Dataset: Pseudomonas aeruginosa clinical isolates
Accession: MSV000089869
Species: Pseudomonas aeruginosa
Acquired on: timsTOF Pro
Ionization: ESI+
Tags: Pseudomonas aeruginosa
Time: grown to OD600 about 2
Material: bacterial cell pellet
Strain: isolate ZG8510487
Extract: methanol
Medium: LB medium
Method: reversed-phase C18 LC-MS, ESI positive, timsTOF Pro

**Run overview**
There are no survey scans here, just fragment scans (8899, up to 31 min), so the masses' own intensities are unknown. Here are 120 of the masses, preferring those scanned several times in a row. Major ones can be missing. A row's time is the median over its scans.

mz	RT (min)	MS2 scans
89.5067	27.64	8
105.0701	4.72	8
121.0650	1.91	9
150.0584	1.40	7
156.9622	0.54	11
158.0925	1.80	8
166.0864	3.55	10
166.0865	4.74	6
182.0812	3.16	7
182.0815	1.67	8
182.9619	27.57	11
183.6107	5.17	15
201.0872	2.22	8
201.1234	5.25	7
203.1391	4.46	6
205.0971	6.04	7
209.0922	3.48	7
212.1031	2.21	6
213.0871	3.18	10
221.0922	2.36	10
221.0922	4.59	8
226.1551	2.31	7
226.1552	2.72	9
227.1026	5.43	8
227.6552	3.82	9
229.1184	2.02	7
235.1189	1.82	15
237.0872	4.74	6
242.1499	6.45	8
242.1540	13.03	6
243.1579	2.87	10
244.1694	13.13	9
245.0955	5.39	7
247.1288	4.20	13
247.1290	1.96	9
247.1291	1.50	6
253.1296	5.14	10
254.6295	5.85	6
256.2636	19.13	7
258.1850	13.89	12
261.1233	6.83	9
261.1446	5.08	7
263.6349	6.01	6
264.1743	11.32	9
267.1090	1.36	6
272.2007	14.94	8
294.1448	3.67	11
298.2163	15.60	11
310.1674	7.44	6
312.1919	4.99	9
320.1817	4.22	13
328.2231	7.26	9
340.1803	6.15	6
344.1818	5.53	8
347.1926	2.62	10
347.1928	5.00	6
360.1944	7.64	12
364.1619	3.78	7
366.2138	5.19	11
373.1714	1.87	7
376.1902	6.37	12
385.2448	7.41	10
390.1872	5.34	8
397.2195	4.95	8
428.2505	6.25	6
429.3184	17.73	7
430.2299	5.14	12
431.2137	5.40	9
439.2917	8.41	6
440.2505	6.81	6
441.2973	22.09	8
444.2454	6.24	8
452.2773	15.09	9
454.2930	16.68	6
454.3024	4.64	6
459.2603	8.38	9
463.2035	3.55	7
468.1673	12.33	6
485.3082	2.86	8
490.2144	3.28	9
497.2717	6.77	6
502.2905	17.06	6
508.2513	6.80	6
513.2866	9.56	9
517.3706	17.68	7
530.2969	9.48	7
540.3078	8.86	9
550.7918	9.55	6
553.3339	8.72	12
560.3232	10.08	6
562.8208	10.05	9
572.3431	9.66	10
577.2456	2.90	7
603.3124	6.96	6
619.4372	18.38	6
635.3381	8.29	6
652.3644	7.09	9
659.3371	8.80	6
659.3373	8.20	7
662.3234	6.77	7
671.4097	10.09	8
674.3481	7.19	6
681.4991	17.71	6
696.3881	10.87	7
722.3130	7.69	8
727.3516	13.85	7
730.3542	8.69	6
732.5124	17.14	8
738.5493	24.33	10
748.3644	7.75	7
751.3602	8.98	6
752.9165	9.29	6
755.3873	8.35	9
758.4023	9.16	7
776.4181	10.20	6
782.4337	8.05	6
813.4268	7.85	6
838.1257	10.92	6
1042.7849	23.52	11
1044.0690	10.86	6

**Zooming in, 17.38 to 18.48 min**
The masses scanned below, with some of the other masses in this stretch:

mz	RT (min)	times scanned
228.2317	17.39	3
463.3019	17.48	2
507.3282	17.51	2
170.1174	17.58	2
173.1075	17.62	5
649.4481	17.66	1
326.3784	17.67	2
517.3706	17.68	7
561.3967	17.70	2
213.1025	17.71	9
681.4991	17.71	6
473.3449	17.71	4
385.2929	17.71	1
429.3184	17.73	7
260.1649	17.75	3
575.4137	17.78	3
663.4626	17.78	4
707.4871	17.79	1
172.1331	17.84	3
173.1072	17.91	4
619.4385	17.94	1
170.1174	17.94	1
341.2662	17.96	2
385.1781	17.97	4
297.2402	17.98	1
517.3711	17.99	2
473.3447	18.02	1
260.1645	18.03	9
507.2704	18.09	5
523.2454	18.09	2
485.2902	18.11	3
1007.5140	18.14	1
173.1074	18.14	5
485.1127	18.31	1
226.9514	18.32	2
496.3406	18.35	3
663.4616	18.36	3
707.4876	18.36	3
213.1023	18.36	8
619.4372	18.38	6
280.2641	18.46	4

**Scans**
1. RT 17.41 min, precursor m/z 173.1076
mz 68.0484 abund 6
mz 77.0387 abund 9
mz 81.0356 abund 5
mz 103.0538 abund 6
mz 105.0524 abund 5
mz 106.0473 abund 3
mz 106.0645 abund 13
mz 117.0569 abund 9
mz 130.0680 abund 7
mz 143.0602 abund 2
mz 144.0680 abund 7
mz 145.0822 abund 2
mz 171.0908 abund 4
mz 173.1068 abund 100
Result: Ion formula C11H13N2+; adduct and structure open. (p = 0.98).
Peaks:
  77.0387 C6H5+ (loss of C5H8N2)
  103.0538 C8H7+ (loss of C3H6N2)
  106.0645 C7H8N+ (loss of C4H5N)
  117.0569 C8H7N+•
  143.0602 C9H7N2+ (loss of C2H6)
  144.0680 C9H8N2+•
  173.1068 C11H13N2+ precursor

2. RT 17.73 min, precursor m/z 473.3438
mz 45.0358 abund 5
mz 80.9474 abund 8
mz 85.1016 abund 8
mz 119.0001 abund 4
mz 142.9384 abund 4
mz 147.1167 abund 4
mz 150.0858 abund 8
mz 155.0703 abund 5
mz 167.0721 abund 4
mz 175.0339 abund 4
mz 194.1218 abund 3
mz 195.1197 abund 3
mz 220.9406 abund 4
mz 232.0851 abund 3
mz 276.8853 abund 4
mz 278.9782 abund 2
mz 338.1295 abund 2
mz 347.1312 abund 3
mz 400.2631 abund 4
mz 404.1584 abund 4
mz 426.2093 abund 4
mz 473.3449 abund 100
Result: Fragments with one fitting formula: 155.0703 C8H11O3+, 147.1167 C11H15+, 85.1016 C6H13+. No formula scored well. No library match.

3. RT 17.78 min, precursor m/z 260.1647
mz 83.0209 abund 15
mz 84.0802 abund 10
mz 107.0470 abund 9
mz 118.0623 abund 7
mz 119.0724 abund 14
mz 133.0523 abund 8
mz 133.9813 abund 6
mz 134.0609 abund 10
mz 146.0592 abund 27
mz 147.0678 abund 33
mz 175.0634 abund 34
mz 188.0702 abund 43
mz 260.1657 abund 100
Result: C16H21NO2, [M+H]+: 2-heptyl-3-hydroxy-4(1H)-Quinolone or an isomer (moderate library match). CCCCCCCc1[nH]c2ccccc2c(=O)c1O. Compound class: Organoheterocyclic compounds > Quinolines and derivatives.
Peaks:
  119.0724 C8H9N+•
  133.0523 C8H7NO+•
  146.0592 C9H8NO+
  147.0678 C9H9NO+•
  175.0634 C10H9NO2+•
  188.0702 C11H10NO2+ (loss of C5H12)
  260.1657 C16H22NO2+ precursor

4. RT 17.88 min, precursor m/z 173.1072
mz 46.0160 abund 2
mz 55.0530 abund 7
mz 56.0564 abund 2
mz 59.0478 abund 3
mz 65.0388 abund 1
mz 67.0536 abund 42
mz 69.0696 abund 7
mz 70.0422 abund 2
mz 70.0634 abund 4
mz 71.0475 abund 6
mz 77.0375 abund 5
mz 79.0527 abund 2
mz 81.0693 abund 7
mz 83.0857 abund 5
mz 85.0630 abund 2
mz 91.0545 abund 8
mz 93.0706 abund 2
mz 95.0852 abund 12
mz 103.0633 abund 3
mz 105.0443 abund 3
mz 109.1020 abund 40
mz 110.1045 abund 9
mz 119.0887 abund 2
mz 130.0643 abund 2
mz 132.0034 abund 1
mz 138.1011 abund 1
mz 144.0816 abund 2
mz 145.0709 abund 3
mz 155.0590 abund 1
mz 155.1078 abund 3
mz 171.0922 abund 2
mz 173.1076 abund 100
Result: Ion formula C11H13N2+; adduct and structure open. (p = 0.94).
Peaks:
  67.0536 C5H7+
  69.0696 C5H9+
  81.0693 C6H9+ (loss of C5H4N2)
  91.0545 C7H7+ (loss of C4H6N2)
  95.0852 C7H11+ (loss of C4H2N2)
  105.0443 C6H5N2+ (loss of C5H8)
  144.0816 C10H10N+ (loss of CH3N)
  173.1076 C11H13N2+ precursor

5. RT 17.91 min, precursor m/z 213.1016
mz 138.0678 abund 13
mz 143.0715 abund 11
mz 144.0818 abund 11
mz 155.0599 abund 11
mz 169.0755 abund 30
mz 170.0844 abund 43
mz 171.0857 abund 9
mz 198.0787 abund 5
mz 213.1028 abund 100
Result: Putatively Harmine (C13H12N2O, [M+H]+): [nH]1c2cc(OC)ccc2c2ccnc(C)c12. Belongs to Harmala alkaloids.
Peaks:
  144.0818 C10H10N+ (loss of C3H3NO)
  155.0599 C10H7N2+ (loss of C3H6O)
  169.0755 C11H9N2+ (loss of C2H4O)
  170.0844 C11H10N2+•
  198.0787 C12H10N2O+•
  213.1028 C13H13N2O+ precursor

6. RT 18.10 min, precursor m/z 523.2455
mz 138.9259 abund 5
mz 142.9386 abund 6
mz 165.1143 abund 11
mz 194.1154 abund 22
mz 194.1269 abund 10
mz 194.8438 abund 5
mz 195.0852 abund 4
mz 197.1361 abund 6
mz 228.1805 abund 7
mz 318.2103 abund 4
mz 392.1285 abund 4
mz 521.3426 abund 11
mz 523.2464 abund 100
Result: Ion formula C29H40KO6+; adduct and structure open. Another ion of the same compound would help confirm this.

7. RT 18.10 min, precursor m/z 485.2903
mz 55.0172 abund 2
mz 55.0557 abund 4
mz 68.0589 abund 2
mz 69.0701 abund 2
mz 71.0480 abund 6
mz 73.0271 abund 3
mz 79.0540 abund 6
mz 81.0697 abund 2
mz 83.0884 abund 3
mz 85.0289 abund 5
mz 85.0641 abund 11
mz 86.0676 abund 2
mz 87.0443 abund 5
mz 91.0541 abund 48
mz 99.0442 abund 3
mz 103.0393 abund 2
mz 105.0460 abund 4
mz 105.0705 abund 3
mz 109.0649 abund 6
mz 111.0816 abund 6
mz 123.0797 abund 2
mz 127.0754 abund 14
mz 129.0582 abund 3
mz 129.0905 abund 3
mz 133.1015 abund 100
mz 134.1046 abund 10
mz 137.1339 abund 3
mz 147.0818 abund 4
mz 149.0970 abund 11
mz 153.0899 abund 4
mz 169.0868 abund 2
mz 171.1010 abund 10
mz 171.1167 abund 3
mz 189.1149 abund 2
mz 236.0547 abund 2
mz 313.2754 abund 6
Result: [M+H]+ of C29H40O6, probably CCCc1ccc(C2OC(C(O)CO)C3OC(c4ccc(CCC)cc4)OC(CCC)C3O2)cc1. (p = 0.71). Class: Benzene and substituted derivatives.
Chance of each structure for C29H40O6 [M+H]+:
  0.71 CCCc1ccc(C2OC(C(O)CO)C3OC(c4ccc(CCC)cc4)OC(CCC)C3O2)cc1
  0.29 something else
Peaks:
  79.0540 C6H7+
  85.0289 C4H5O2+
  85.0641 C5H9O+
  87.0443 C4H7O2+
  91.0541 C7H7+ benzyl/tropylium
  109.0649 C7H9O+
  127.0754 C7H11O2+
  133.1015 C10H13+
  149.0970 C10H13O+
  171.1010 C9H15O3+

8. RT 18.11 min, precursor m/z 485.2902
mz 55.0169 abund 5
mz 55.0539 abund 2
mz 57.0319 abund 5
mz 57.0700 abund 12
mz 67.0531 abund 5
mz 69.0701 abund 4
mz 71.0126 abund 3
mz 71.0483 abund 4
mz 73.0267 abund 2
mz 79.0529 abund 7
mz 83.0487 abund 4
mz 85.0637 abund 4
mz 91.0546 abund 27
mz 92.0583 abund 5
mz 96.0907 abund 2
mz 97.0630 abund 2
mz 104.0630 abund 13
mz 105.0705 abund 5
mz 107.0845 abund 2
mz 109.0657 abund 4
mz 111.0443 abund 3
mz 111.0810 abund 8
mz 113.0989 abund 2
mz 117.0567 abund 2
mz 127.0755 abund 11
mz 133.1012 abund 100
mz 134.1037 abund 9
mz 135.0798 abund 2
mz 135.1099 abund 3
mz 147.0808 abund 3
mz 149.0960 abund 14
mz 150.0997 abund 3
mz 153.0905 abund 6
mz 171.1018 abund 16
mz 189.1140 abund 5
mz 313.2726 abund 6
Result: [M+H]+ of C29H40O6, probably CCCc1ccc(C2OC(C(O)CO)C3OC(c4ccc(CCC)cc4)OC(CCC)C3O2)cc1. (p = 0.71). Class: Benzene and substituted derivatives.
Chance of each structure for C29H40O6 [M+H]+:
  0.71 CCCc1ccc(C2OC(C(O)CO)C3OC(c4ccc(CCC)cc4)OC(CCC)C3O2)cc1
  0.29 something else
Peaks:
  57.0700 C4H9+
  91.0546 C7H7+ benzyl/tropylium
  104.0630 C8H8+•
  105.0705 C8H9+
  111.0810 C7H11O+
  127.0755 C7H11O2+
  133.1012 C10H13+
  149.0960 C10H13O+
  153.0905 C9H13O2+
  171.1018 C9H15O3+

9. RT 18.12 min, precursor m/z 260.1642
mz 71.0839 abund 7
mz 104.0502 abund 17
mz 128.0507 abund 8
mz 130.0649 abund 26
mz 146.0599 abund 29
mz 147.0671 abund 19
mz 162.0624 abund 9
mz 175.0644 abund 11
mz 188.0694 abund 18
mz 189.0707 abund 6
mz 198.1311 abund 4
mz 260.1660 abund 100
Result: Tentatively 2-heptyl-3-hydroxy-4(1H)-Quinolone, CCCCCCCc1nc2ccccc2c(O)c1O (C16H21NO2, [M+H]+). This scan alone may not settle the call. (p = 0.53).
Chance of each structure for C16H21NO2 [M+H]+:
  0.53 2-heptyl-3-hydroxy-4(1H)-Quinolone, CCCCCCCc1nc2ccccc2c(O)c1O
  0.47 something else
Peaks:
  104.0502 C7H6N+
  130.0649 C9H8N+
  146.0599 C9H8NO+
  147.0671 C9H9NO+•
  260.1660 C16H22NO2+ precursor

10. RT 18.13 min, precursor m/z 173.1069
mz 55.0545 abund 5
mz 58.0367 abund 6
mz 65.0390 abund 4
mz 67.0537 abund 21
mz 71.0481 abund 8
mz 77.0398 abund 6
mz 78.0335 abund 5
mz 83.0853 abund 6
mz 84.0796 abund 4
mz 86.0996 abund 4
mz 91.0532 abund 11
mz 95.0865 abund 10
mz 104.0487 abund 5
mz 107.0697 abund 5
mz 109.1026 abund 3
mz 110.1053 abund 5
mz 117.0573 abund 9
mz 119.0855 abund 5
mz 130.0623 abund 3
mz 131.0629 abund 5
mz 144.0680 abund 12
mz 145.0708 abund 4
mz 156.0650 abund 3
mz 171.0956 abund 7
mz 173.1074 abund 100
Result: Tentative composition C11H13N2+.

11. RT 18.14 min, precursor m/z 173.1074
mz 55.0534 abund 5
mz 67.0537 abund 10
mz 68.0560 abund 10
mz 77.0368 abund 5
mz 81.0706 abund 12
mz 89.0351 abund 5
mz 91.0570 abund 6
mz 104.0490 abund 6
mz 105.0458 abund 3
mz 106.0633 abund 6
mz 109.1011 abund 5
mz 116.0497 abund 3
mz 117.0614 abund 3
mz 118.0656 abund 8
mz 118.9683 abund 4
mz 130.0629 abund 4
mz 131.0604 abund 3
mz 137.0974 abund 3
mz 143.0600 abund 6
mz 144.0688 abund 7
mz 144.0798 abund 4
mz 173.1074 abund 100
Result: Tentative composition C11H13N2+. (p = 0.87).
Peaks:
  55.0534 C4H7+
  67.0537 C5H7+
  81.0706 C6H9+ (loss of C5H4N2)
  104.0490 C7H6N+ (loss of C4H7N)
  105.0458 C6H5N2+ (loss of C5H8)
  116.0497 C8H6N+ (loss of C3H7N)
  118.0656 C8H8N+ (loss of C3H5N)
  131.0604 C8H7N2+ (loss of C3H6)
  143.0600 C9H7N2+ (loss of C2H6)
  144.0688 C9H8N2+•
  173.1074 C11H13N2+ precursor

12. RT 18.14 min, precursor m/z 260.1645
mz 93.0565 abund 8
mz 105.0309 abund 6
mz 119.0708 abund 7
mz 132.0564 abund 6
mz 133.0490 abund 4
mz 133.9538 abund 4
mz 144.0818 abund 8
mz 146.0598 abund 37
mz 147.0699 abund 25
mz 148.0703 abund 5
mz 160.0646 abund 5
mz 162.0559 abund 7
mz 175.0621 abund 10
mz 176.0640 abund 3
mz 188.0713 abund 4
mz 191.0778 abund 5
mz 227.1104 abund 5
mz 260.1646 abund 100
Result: Tentatively 2-heptyl-3-hydroxy-4(1H)-Quinolone, CCCCCCCc1nc2ccccc2c(O)c1O (C16H21NO2, [M+H]+). This scan alone may not settle the call. (p = 0.53).
Chance of each structure for C16H21NO2 [M+H]+:
  0.53 2-heptyl-3-hydroxy-4(1H)-Quinolone, CCCCCCCc1nc2ccccc2c(O)c1O
  0.47 something else
Peaks:
  93.0565 C6H7N+•
  132.0564 C9H8O+•
  144.0818 C10H10N+
  146.0598 C9H8NO+
  162.0559 C9H8NO2+ (loss of C7H14)
  175.0621 C10H9NO2+•
  188.0713 C11H10NO2+ (loss of C5H12)
  260.1646 C16H22NO2+ precursor

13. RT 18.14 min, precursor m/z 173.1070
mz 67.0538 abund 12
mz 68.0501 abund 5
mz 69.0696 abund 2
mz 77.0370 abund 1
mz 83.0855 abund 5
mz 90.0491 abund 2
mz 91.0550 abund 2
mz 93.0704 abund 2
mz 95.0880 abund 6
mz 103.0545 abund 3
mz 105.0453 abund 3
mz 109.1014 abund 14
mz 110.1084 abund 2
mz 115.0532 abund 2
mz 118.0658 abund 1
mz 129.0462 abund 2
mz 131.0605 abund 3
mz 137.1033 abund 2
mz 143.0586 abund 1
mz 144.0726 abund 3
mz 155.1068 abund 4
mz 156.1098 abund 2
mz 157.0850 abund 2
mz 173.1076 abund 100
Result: Ion formula C11H13N2+; adduct and structure open.

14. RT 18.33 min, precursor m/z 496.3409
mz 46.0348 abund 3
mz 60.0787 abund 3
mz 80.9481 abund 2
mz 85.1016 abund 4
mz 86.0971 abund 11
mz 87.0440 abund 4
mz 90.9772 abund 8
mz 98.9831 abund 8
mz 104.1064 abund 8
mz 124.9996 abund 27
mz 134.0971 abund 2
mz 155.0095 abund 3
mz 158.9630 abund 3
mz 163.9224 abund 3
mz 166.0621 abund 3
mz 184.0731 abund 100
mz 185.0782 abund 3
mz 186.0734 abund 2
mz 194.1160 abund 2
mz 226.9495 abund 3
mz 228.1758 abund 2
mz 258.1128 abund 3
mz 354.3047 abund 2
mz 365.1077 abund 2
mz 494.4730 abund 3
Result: LPC 16:0, C24H50NO7P, [M+H]+; lysophosphatidylcholine by its class-specific fragments.
Peaks:
  86.0971 C5H12N+
  87.0440 C4H7O2+
  104.1064 C5H14NO+
  124.9996 C2H6O4P+
  184.0731 C5H15NO4P+

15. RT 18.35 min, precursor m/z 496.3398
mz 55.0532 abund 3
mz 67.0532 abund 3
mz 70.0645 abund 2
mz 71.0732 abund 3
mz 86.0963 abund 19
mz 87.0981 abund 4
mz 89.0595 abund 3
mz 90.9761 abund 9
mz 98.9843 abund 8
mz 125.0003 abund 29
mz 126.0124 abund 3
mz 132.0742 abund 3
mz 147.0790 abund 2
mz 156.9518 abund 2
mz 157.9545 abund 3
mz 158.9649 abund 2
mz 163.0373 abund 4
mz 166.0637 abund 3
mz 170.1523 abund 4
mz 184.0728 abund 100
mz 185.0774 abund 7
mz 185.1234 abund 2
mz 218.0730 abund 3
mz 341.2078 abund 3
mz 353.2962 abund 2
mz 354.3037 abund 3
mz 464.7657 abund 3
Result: Ion formula C24H51NO7P+; adduct and structure open. (p = 1.00). Class: Glycerophospholipids.
Peaks:
  86.0963 C5H12N+
  98.9843 H4O4P+
  125.0003 C2H6O4P+
  184.0728 C5H15NO4P+

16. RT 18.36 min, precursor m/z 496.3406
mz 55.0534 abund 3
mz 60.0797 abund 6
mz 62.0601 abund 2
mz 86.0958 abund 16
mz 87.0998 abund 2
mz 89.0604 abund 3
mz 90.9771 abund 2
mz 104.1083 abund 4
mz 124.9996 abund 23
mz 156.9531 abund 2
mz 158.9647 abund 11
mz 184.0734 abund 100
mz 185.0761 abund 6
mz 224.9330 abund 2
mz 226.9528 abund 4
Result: Fragments are those of a lysophosphatidylcholine. Mass fits LPC 16:0, C24H50NO7P, as [M+H]+.
Peaks:
  86.0958 C5H12N+
  124.9996 C2H6O4P+
  184.0734 C5H15NO4P+

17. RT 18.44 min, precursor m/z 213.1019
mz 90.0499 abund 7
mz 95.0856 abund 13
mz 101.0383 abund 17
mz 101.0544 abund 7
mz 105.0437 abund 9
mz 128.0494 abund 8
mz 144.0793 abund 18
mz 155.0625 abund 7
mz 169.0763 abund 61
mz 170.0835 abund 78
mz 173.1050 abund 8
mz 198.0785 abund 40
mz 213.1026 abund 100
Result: Putatively Harmine (C13H12N2O, [M+H]+): Cc1nccc2c1[nH]c1cc(OC)ccc12. Class: Alkaloids and derivatives / Harmala alkaloids.
Peaks:
  128.0494 C9H6N+ (loss of C4H7NO)
  169.0763 C11H9N2+ (loss of C2H4O)
  170.0835 C11H10N2+•
  198.0785 C12H10N2O+•
  213.1026 C13H13N2O+ precursor

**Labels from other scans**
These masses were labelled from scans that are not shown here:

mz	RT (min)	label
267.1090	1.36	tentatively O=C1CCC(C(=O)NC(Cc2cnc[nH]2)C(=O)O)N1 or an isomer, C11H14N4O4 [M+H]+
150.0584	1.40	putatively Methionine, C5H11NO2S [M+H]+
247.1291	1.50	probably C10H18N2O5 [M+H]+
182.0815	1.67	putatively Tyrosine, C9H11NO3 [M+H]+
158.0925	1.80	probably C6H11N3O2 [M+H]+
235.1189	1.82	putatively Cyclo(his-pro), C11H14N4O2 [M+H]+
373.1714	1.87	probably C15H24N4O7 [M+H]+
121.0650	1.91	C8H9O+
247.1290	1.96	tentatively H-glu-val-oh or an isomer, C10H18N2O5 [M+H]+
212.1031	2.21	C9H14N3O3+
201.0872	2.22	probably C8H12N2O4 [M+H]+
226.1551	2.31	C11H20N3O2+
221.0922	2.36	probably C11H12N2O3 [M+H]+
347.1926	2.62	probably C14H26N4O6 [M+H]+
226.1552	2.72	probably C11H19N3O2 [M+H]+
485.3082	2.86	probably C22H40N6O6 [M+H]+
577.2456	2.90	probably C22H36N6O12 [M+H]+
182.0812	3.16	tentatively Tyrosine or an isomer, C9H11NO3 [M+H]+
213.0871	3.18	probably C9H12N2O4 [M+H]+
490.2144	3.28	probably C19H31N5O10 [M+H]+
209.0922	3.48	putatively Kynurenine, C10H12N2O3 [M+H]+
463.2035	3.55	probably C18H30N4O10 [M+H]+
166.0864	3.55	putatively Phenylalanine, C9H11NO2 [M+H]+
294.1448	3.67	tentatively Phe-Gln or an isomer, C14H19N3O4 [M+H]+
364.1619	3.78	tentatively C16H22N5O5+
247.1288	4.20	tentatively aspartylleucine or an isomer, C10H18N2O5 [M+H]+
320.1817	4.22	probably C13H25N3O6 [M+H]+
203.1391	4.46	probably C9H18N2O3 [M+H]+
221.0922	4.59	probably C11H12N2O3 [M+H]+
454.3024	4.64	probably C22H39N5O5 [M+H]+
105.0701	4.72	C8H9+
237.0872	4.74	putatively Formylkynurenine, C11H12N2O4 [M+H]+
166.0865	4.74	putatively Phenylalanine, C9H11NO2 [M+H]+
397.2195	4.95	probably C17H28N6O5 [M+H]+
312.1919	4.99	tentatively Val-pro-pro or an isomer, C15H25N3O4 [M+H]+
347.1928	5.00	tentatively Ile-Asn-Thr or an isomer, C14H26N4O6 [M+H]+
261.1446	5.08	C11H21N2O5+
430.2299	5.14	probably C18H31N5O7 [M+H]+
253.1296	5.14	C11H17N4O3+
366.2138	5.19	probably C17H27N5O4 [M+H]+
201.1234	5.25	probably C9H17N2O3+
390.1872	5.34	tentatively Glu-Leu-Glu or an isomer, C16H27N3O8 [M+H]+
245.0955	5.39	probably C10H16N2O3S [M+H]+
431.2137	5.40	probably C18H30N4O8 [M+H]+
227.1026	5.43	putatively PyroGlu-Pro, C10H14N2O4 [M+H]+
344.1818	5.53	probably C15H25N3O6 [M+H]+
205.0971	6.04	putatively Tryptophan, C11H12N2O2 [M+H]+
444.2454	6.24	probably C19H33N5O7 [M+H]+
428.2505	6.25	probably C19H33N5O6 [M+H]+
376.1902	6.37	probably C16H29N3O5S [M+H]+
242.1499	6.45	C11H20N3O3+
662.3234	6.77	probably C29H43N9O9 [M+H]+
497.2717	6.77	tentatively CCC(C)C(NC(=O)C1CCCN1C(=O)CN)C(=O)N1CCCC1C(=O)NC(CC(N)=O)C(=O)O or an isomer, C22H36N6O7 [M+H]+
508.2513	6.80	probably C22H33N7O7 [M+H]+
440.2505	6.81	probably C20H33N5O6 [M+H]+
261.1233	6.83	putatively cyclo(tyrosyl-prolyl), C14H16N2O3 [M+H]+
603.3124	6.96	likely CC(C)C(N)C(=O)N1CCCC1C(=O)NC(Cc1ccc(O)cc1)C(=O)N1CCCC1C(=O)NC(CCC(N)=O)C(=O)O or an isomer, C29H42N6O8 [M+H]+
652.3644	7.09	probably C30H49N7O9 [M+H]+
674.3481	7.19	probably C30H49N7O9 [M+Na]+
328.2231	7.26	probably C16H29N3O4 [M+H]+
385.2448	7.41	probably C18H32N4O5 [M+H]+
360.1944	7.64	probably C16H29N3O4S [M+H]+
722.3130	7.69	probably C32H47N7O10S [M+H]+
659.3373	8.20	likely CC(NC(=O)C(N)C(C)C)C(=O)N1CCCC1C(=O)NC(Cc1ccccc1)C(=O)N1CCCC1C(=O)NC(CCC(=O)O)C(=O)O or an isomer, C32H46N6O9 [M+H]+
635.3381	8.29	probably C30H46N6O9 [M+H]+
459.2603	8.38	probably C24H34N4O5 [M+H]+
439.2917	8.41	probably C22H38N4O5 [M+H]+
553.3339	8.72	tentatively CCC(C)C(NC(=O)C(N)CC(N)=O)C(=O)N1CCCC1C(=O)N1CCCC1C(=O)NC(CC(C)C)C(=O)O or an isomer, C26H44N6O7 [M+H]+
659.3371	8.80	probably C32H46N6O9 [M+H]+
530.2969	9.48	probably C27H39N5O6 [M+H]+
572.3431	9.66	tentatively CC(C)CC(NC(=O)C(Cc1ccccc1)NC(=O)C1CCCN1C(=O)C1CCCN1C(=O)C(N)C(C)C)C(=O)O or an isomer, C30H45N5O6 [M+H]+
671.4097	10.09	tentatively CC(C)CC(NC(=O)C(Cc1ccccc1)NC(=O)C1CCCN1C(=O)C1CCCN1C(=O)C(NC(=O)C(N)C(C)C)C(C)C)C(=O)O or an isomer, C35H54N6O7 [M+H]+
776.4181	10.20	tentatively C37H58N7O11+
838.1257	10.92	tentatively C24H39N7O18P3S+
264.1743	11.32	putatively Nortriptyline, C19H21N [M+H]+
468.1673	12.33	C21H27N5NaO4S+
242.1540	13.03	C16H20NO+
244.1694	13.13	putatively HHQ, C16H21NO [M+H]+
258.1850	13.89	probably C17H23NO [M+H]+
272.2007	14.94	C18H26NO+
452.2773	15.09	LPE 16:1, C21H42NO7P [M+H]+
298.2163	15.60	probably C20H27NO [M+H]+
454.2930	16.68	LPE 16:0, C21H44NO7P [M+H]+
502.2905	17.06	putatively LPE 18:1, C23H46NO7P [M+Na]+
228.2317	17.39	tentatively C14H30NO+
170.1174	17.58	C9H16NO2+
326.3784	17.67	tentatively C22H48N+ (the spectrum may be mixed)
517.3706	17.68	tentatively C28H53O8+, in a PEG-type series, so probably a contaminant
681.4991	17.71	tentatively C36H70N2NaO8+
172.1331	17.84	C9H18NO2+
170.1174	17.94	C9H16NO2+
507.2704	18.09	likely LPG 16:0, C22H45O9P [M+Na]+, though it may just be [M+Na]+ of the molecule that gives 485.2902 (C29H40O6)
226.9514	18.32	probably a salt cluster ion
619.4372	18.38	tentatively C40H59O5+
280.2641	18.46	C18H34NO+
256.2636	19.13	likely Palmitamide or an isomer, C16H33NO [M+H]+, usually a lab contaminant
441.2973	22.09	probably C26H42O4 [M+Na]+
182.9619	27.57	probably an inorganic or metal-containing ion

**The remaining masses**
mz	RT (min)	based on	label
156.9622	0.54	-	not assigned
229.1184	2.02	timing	probably [M+H-H2O]+ of the molecule that gives 247.1290 (tentatively H-glu-val-oh or an isomer)
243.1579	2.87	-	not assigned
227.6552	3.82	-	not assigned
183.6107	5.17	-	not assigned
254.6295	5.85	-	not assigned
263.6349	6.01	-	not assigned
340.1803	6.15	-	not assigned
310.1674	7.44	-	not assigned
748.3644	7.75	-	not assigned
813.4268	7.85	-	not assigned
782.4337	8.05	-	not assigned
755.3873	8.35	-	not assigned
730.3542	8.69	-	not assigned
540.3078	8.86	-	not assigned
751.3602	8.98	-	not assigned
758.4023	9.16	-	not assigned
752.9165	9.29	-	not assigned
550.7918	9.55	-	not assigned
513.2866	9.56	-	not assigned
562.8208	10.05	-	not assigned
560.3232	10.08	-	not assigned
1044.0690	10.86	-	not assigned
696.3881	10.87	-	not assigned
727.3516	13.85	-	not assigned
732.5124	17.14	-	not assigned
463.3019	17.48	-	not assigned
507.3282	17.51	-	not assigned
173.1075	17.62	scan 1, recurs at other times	C11H13N2+ (perhaps background, or a peak's tail)
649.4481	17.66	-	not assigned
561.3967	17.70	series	likely an ethoxylated polymer, in a series with steps of C2H4O
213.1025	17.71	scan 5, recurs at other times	putatively Harmine, C13H12N2O [M+H]+ (perhaps background, or a peak's tail)
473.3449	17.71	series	likely an ethoxylated polymer, in a series with steps of C2H4O
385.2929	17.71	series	likely an ethoxylated polymer, in a series with steps of C2H4O
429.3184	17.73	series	likely an ethoxylated polymer, in a series with steps of C2H4O
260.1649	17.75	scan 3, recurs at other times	tentatively 2-heptyl-3-hydroxy-4(1H)-Quinolone or an isomer, C16H21NO2 [M+H]+ (perhaps background, or a peak's tail)
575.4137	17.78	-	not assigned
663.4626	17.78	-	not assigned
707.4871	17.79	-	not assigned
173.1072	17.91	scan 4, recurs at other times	C11H13N2+ (perhaps background, or a peak's tail)
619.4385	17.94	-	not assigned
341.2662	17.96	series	likely an ethoxylated polymer, in a series with steps of C2H4O
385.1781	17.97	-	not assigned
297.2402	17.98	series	likely an ethoxylated polymer, in a series with steps of C2H4O
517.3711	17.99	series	likely an ethoxylated polymer, in a series with steps of C2H4O
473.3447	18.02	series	likely an ethoxylated polymer, in a series with steps of C2H4O
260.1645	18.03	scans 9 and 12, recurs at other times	tentatively 2-heptyl-3-hydroxy-4(1H)-Quinolone, C16H21NO2 [M+H]+ (perhaps background, or a peak's tail)
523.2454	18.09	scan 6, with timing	probably [M+K]+ of the molecule that gives 485.2902 (C29H40O6), though it lies in a PEG-type series
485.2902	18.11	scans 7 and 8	likely CCCc1ccc(C2OC(C(O)CO)C3OC(c4ccc(CCC)cc4)OC(CCC)C3O2)cc1, C29H40O6 [M+H]+, though it lies in a PEG-type series
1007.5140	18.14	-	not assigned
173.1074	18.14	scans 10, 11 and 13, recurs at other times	tentatively C11H13N2+ (perhaps background, or a peak's tail)
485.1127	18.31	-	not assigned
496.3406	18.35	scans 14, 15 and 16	LPC 16:0, C24H50NO7P [M+H]+
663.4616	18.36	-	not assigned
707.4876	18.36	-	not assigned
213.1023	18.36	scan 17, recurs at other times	putatively Harmine, C13H12N2O [M+H]+ (perhaps background, or a peak's tail)
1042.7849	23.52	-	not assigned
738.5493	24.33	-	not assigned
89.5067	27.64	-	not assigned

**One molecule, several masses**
- At 1.96 min, 2 masses probably come from one molecule, tentatively H-glu-val-oh or an isomer (C10H18N2O5): 247.1290 [M+H]+ and 229.1184 [M+H-H2O]+.
- At 18.11 min, 2 masses probably come from one molecule, likely CCCc1ccc(C2OC(C(O)CO)C3OC(c4ccc(CCC)cc4)OC(CCC)C3O2)cc1 (C29H40O6), though it lies in a PEG-type series: 485.2902 [M+H]+ and 523.2454 [M+K]+.